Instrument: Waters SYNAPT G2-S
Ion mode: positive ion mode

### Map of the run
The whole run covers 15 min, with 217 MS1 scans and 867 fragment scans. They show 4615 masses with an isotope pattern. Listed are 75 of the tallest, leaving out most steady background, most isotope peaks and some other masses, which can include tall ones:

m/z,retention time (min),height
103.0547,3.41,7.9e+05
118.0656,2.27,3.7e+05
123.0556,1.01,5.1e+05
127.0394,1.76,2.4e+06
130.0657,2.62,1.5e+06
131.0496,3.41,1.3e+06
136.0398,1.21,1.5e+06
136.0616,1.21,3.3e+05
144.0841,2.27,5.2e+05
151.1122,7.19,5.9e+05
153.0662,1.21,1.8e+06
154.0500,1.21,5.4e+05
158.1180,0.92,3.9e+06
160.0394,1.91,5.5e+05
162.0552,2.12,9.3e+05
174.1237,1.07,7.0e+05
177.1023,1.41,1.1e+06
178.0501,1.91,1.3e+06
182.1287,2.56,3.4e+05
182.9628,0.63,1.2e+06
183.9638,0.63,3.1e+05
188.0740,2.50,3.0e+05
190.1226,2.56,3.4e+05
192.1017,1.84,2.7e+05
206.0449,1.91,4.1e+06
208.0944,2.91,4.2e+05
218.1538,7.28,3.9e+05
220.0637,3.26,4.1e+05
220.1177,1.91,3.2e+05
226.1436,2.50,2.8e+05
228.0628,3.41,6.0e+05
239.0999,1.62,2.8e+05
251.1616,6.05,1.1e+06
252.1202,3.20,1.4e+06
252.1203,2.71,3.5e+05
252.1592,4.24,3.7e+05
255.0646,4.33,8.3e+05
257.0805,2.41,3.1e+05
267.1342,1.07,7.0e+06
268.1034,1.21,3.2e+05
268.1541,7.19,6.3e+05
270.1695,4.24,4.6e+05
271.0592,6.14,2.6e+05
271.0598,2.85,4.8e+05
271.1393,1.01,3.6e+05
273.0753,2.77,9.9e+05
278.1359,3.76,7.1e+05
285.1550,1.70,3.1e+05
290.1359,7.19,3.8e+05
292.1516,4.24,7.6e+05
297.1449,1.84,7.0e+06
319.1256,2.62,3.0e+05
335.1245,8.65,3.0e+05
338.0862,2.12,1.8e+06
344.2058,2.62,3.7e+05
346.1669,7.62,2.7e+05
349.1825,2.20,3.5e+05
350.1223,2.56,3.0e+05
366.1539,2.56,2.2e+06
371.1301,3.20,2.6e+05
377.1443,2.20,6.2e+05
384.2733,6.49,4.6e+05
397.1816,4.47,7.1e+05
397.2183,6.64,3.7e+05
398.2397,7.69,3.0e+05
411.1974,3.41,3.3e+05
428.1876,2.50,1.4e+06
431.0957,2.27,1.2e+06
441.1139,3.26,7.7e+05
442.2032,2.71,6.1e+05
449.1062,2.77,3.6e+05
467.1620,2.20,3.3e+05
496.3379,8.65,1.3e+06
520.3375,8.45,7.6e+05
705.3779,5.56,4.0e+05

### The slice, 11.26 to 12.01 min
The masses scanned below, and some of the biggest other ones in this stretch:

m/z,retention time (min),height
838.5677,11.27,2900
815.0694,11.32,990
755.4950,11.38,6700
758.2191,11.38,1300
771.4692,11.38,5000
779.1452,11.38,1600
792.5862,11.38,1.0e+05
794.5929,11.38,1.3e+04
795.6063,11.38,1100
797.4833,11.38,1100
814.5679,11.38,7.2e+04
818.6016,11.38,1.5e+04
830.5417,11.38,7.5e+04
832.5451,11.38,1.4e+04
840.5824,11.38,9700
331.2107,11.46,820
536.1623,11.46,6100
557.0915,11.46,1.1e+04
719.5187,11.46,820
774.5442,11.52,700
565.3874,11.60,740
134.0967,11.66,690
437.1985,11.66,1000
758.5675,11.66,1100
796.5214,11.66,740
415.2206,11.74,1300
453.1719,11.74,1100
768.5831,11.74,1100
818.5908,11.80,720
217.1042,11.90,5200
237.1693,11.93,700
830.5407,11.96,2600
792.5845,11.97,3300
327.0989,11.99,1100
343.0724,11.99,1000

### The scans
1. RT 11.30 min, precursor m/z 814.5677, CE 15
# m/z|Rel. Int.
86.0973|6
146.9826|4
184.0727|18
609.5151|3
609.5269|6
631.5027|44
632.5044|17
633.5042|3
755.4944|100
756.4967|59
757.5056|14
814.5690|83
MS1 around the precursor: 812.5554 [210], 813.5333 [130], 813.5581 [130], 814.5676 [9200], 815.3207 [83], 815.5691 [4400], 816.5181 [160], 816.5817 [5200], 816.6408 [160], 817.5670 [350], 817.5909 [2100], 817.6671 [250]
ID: Likely the lipid PC O-38:6 (C46H82NO7P, [M+Na]+). Confidence 0.77.
Peaks:
  86.0973 = C5H12N+
  146.9826 = C2H5NaO4P+
  755.4944 = C43H73NaO7P+
  756.4967 = C42H72NNaO7P+
  814.5690 = precursor

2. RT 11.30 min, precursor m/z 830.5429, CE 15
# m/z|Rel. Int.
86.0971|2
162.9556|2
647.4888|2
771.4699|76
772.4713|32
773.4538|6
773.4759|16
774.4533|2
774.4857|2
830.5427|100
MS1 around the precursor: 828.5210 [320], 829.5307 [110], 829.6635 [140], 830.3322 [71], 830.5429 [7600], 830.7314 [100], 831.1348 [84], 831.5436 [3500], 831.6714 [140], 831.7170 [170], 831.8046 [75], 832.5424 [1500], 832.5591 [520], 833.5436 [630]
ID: Elutes with scan 1, and the two masses fit one molecule, C46H82NO7P, as [M+Na]+ there and [M+K]+ here. Tentatively the lipid PC O-38:6 (C46H82NO7P, [M+K]+). Another ion of the same compound would help confirm this. Confidence 0.69.
Peaks:
  771.4699 = C43H73KO7P+
  830.5427 = precursor

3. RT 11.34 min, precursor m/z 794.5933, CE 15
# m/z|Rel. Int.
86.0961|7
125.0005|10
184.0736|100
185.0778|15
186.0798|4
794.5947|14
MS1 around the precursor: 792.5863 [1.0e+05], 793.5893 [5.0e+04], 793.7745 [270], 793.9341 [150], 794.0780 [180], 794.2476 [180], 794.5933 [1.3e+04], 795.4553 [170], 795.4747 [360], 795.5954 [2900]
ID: Tentatively the lipid PC 34:0;O2 (C42H84NO10P, [M+H]+). A better scan would help confirm this. Confidence 0.58.
Peaks:
  86.0961 = C5H12N+
  125.0005 = C2H6O4P+
  184.0736 = C5H15NO4P+
  794.5947 = precursor

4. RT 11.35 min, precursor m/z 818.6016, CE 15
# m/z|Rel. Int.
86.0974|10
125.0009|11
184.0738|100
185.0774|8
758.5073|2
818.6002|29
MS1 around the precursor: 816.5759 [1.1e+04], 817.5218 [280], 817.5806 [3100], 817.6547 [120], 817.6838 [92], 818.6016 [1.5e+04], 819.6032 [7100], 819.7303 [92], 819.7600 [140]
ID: ether phosphatidylcholine; PC O-40:7; C48H84NO7P; [M+H]+. Only the total of carbons and double bonds is known.
Peaks:
  86.0974 = C5H12N+
  125.0009 = C2H6O4P+
  184.0738 = C5H15NO4P+
  818.6002 = precursor

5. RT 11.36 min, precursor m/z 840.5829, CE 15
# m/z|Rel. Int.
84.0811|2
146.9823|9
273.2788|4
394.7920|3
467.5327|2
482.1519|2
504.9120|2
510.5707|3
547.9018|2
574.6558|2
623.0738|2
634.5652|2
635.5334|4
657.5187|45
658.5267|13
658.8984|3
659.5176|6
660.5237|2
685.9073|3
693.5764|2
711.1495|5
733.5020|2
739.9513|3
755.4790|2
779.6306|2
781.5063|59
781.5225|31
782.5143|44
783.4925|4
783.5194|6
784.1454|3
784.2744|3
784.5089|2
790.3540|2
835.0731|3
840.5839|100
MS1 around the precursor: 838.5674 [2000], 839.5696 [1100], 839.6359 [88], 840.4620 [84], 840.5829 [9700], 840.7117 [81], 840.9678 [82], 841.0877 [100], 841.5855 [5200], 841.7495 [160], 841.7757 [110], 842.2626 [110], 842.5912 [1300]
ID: Appears at about the same time as scan 4, and together they fit one molecule, C48H84NO7P, as [M+H]+ there and [M+Na]+ here. So this ion is probably C48H84NNaO7P+.
Peaks:
  84.0811 = C5H10N+
  146.9823 = C2H5NaO4P+
  273.2788 = C17H37O2+
  782.5143 = C44H74NNaO7P+
  840.5839 = precursor

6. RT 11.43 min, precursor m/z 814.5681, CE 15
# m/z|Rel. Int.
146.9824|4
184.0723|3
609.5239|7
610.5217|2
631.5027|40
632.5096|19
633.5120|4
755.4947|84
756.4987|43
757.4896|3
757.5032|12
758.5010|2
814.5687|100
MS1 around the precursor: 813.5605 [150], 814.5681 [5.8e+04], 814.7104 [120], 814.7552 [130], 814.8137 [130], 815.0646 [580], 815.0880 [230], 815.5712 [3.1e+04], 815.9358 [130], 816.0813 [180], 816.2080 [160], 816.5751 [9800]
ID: Likely the lipid PC O-38:6 (C46H82NO7P, [M+Na]+). Confidence 0.77.
Peaks:
  146.9824 = C2H5NaO4P+
  755.4947 = C43H73NaO7P+
  756.4987 = C42H72NNaO7P+
  814.5687 = precursor

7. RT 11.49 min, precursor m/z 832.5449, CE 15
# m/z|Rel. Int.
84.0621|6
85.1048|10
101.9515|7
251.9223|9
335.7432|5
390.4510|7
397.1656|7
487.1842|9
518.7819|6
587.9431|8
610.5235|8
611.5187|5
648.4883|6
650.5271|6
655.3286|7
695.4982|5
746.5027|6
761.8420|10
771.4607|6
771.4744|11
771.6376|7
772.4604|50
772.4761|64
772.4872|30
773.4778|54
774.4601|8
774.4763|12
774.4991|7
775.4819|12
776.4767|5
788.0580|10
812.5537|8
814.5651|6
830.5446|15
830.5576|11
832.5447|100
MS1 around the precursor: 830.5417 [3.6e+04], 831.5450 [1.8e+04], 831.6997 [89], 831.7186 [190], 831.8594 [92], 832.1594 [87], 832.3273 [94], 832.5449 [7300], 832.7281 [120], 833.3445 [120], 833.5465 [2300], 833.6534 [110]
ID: Appears at about the same time as scan 3, and together they fit one molecule, C42H84NO10P, as [M+H]+ there and [M+K]+ here. So this ion is probably C42H84KNO10P+.
Peaks:
  648.4883 = C37H72KNO3P+
  695.4982 = C40H72O7P+
  772.4872 = C39H76KNO9P+
  773.4778 = C39H75KO10P+
  774.4991 = C39H78KNO9P+
  775.4819 = C39H77KO10P+
  832.5447 = precursor

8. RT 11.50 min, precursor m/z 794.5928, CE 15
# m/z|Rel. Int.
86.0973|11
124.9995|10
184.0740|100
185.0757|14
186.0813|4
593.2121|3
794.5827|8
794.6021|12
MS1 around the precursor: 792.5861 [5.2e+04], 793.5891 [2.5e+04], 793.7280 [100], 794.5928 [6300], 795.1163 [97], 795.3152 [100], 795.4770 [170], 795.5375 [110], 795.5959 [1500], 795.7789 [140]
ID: Tentatively the lipid PC 34:0;O2 (C42H84NO10P, [M+H]+). A better scan would help confirm this. Confidence 0.58.
Peaks:
  86.0973 = C5H12N+
  124.9995 = C2H6O4P+
  184.0740 = C5H15NO4P+
  794.5827 = precursor

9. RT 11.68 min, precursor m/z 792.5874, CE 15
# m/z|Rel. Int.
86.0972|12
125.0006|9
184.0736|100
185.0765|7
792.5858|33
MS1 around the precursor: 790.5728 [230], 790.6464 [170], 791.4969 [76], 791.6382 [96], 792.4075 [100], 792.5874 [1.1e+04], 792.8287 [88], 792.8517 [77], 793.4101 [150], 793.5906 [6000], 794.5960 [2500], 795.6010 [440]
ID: This mass peaks at the same time as that of scan 1, and the two masses fit one molecule, C46H82NO7P, as [M+Na]+ there and [M+H]+ here. Level 3: PC O-38:6 | C46H82NO7P | [M+H]+.
Peaks:
  86.0972 = C5H12N+
  125.0006 = C2H6O4P+
  184.0736 = C5H15NO4P+
  792.5858 = precursor

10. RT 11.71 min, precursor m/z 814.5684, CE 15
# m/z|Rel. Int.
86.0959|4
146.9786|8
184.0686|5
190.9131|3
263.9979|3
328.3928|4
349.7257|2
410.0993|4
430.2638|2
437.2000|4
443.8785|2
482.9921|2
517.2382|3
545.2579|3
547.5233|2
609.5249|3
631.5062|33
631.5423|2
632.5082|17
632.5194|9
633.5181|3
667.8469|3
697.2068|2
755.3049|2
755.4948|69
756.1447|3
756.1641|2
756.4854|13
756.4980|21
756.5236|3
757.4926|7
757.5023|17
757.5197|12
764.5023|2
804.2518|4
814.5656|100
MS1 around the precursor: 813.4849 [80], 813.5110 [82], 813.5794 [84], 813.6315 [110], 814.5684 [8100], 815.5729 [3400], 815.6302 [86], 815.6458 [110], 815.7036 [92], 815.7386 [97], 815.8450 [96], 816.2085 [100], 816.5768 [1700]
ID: Likely the lipid PC O-38:6 (C46H82NO7P, [M+Na]+). A better scan would help confirm this. Confidence 0.72.
Peaks:
  86.0959 = C5H12N+
  755.4948 = C43H73NaO7P+
  756.5236 = C43H76NNaO6P+
  757.5197 = C43H75NaO7P+
  814.5656 = precursor

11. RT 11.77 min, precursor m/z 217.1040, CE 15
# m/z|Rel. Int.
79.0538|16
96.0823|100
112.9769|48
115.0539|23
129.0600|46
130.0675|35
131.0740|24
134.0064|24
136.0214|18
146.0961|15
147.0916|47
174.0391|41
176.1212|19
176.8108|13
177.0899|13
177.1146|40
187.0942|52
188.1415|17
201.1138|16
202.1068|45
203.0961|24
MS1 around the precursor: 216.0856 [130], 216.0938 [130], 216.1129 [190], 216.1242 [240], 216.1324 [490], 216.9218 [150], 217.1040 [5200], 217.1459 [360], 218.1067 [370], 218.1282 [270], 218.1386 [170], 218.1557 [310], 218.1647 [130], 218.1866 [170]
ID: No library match. No confident formula. Mass differences fit CH2O to 187.0942. By mass alone: 96.0823 C6H10N+.

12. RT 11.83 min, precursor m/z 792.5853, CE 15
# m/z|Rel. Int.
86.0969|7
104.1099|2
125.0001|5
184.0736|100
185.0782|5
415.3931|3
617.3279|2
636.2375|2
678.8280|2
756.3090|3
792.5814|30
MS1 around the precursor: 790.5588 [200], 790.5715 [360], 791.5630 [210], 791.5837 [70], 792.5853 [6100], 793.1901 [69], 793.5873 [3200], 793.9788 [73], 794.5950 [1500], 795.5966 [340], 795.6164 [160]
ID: This mass peaks at the same time as that of scan 1, and together they fit one molecule, C46H82NO7P, as [M+Na]+ there and [M+H]+ here. Likely the lipid PC O-38:6 (C46H82NO7P, [M+H]+). Confidence 0.90.
Peaks:
  86.0969 = C5H12N+
  125.0001 = C2H6O4P+
  184.0736 = C5H15NO4P+
  792.5814 = precursor

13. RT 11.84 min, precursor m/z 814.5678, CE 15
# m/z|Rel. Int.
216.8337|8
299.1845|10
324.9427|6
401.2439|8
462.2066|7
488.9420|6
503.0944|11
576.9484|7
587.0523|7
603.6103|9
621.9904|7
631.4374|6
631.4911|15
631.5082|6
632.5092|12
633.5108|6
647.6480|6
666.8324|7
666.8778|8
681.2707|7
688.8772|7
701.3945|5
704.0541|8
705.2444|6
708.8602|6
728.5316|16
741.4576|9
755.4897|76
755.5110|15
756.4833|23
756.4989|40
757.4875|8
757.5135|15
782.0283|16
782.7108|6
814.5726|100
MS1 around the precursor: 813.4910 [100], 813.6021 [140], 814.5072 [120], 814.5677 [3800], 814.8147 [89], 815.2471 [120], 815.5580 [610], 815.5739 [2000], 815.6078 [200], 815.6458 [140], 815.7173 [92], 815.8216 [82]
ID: The ion is C46H82NNaO7P+. Another ion of the same compound would help confirm this.

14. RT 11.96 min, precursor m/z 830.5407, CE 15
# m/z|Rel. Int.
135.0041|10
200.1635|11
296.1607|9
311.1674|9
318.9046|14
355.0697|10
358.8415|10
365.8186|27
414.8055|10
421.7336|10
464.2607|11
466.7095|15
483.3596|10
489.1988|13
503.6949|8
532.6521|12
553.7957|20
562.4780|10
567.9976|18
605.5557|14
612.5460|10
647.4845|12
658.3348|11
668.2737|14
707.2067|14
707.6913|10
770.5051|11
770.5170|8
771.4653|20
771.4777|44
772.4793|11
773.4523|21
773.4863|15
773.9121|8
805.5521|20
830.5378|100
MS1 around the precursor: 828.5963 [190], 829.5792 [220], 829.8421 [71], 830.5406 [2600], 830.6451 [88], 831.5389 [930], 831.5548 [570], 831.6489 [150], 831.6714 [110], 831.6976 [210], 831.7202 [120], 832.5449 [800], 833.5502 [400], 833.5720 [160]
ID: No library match. No confident formula. Mass differences fit C3H9N to 771.4653, C2H4O2 to 770.5170.

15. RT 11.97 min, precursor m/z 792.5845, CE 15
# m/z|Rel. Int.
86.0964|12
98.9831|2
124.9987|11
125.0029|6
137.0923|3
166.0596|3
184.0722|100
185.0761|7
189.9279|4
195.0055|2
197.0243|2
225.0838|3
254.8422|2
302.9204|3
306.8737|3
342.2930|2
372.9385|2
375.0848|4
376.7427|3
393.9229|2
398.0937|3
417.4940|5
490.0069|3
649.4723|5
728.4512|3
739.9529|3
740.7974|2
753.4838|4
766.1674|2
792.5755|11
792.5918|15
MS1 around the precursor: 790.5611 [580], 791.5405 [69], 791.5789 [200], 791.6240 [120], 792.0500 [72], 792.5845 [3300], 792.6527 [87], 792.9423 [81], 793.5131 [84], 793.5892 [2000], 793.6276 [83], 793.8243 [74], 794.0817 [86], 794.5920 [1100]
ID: Likely the lipid PC O-38:6 (C46H82NO7P, [M+H]+). Confidence 0.86.
Peaks:
  86.0964 = C5H12N+
  124.9987 = C2H6O4P+
  184.0722 = C5H15NO4P+
  792.5918 = precursor

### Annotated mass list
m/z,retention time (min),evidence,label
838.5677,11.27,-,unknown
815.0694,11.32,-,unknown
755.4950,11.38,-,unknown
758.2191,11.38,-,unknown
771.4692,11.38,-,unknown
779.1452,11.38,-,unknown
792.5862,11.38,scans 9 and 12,"PC O-38:6, C46H82NO7P [M+H]+"
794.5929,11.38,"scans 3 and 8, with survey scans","probably an isotope peak of 792.5862, and not the ion that its scan alone suggests"
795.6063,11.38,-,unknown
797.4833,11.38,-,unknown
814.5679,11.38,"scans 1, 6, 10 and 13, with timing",probably [M+Na]+ of the molecule that gives 792.5862 (PC O-38:6)
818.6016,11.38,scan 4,"PC O-40:7, C48H84NO7P [M+H]+"
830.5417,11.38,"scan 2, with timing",probably [M+K]+ of the molecule that gives 792.5862 (PC O-38:6)
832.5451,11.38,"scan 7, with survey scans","probably an isotope peak of 830.5417, and not the ion that its scan alone suggests"
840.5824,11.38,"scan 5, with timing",probably [M+Na]+ of the molecule that gives 818.6016 (PC O-40:7)
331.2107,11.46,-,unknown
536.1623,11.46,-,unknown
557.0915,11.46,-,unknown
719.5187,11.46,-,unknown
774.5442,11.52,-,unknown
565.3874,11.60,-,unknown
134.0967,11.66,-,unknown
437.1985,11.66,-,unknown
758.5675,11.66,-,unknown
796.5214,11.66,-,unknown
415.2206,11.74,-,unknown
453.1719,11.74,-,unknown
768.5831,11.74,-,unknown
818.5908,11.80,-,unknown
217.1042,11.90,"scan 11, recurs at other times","unknown (perhaps background, or a peak's tail)"
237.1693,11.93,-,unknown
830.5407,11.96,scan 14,unknown
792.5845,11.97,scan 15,"likely PC O-38:6, C46H82NO7P [M+H]+"
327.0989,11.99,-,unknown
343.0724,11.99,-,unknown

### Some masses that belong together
- At 11.38 min, 3 masses probably come from one molecule, PC O-38:6 (C46H82NO7P): 792.5862 [M+H]+, 814.5679 [M+Na]+ and 830.5417 [M+K]+.
- At 11.38 min, 2 masses probably come from one molecule, PC O-40:7 (C48H84NO7P): 818.6016 [M+H]+ and 840.5824 [M+Na]+.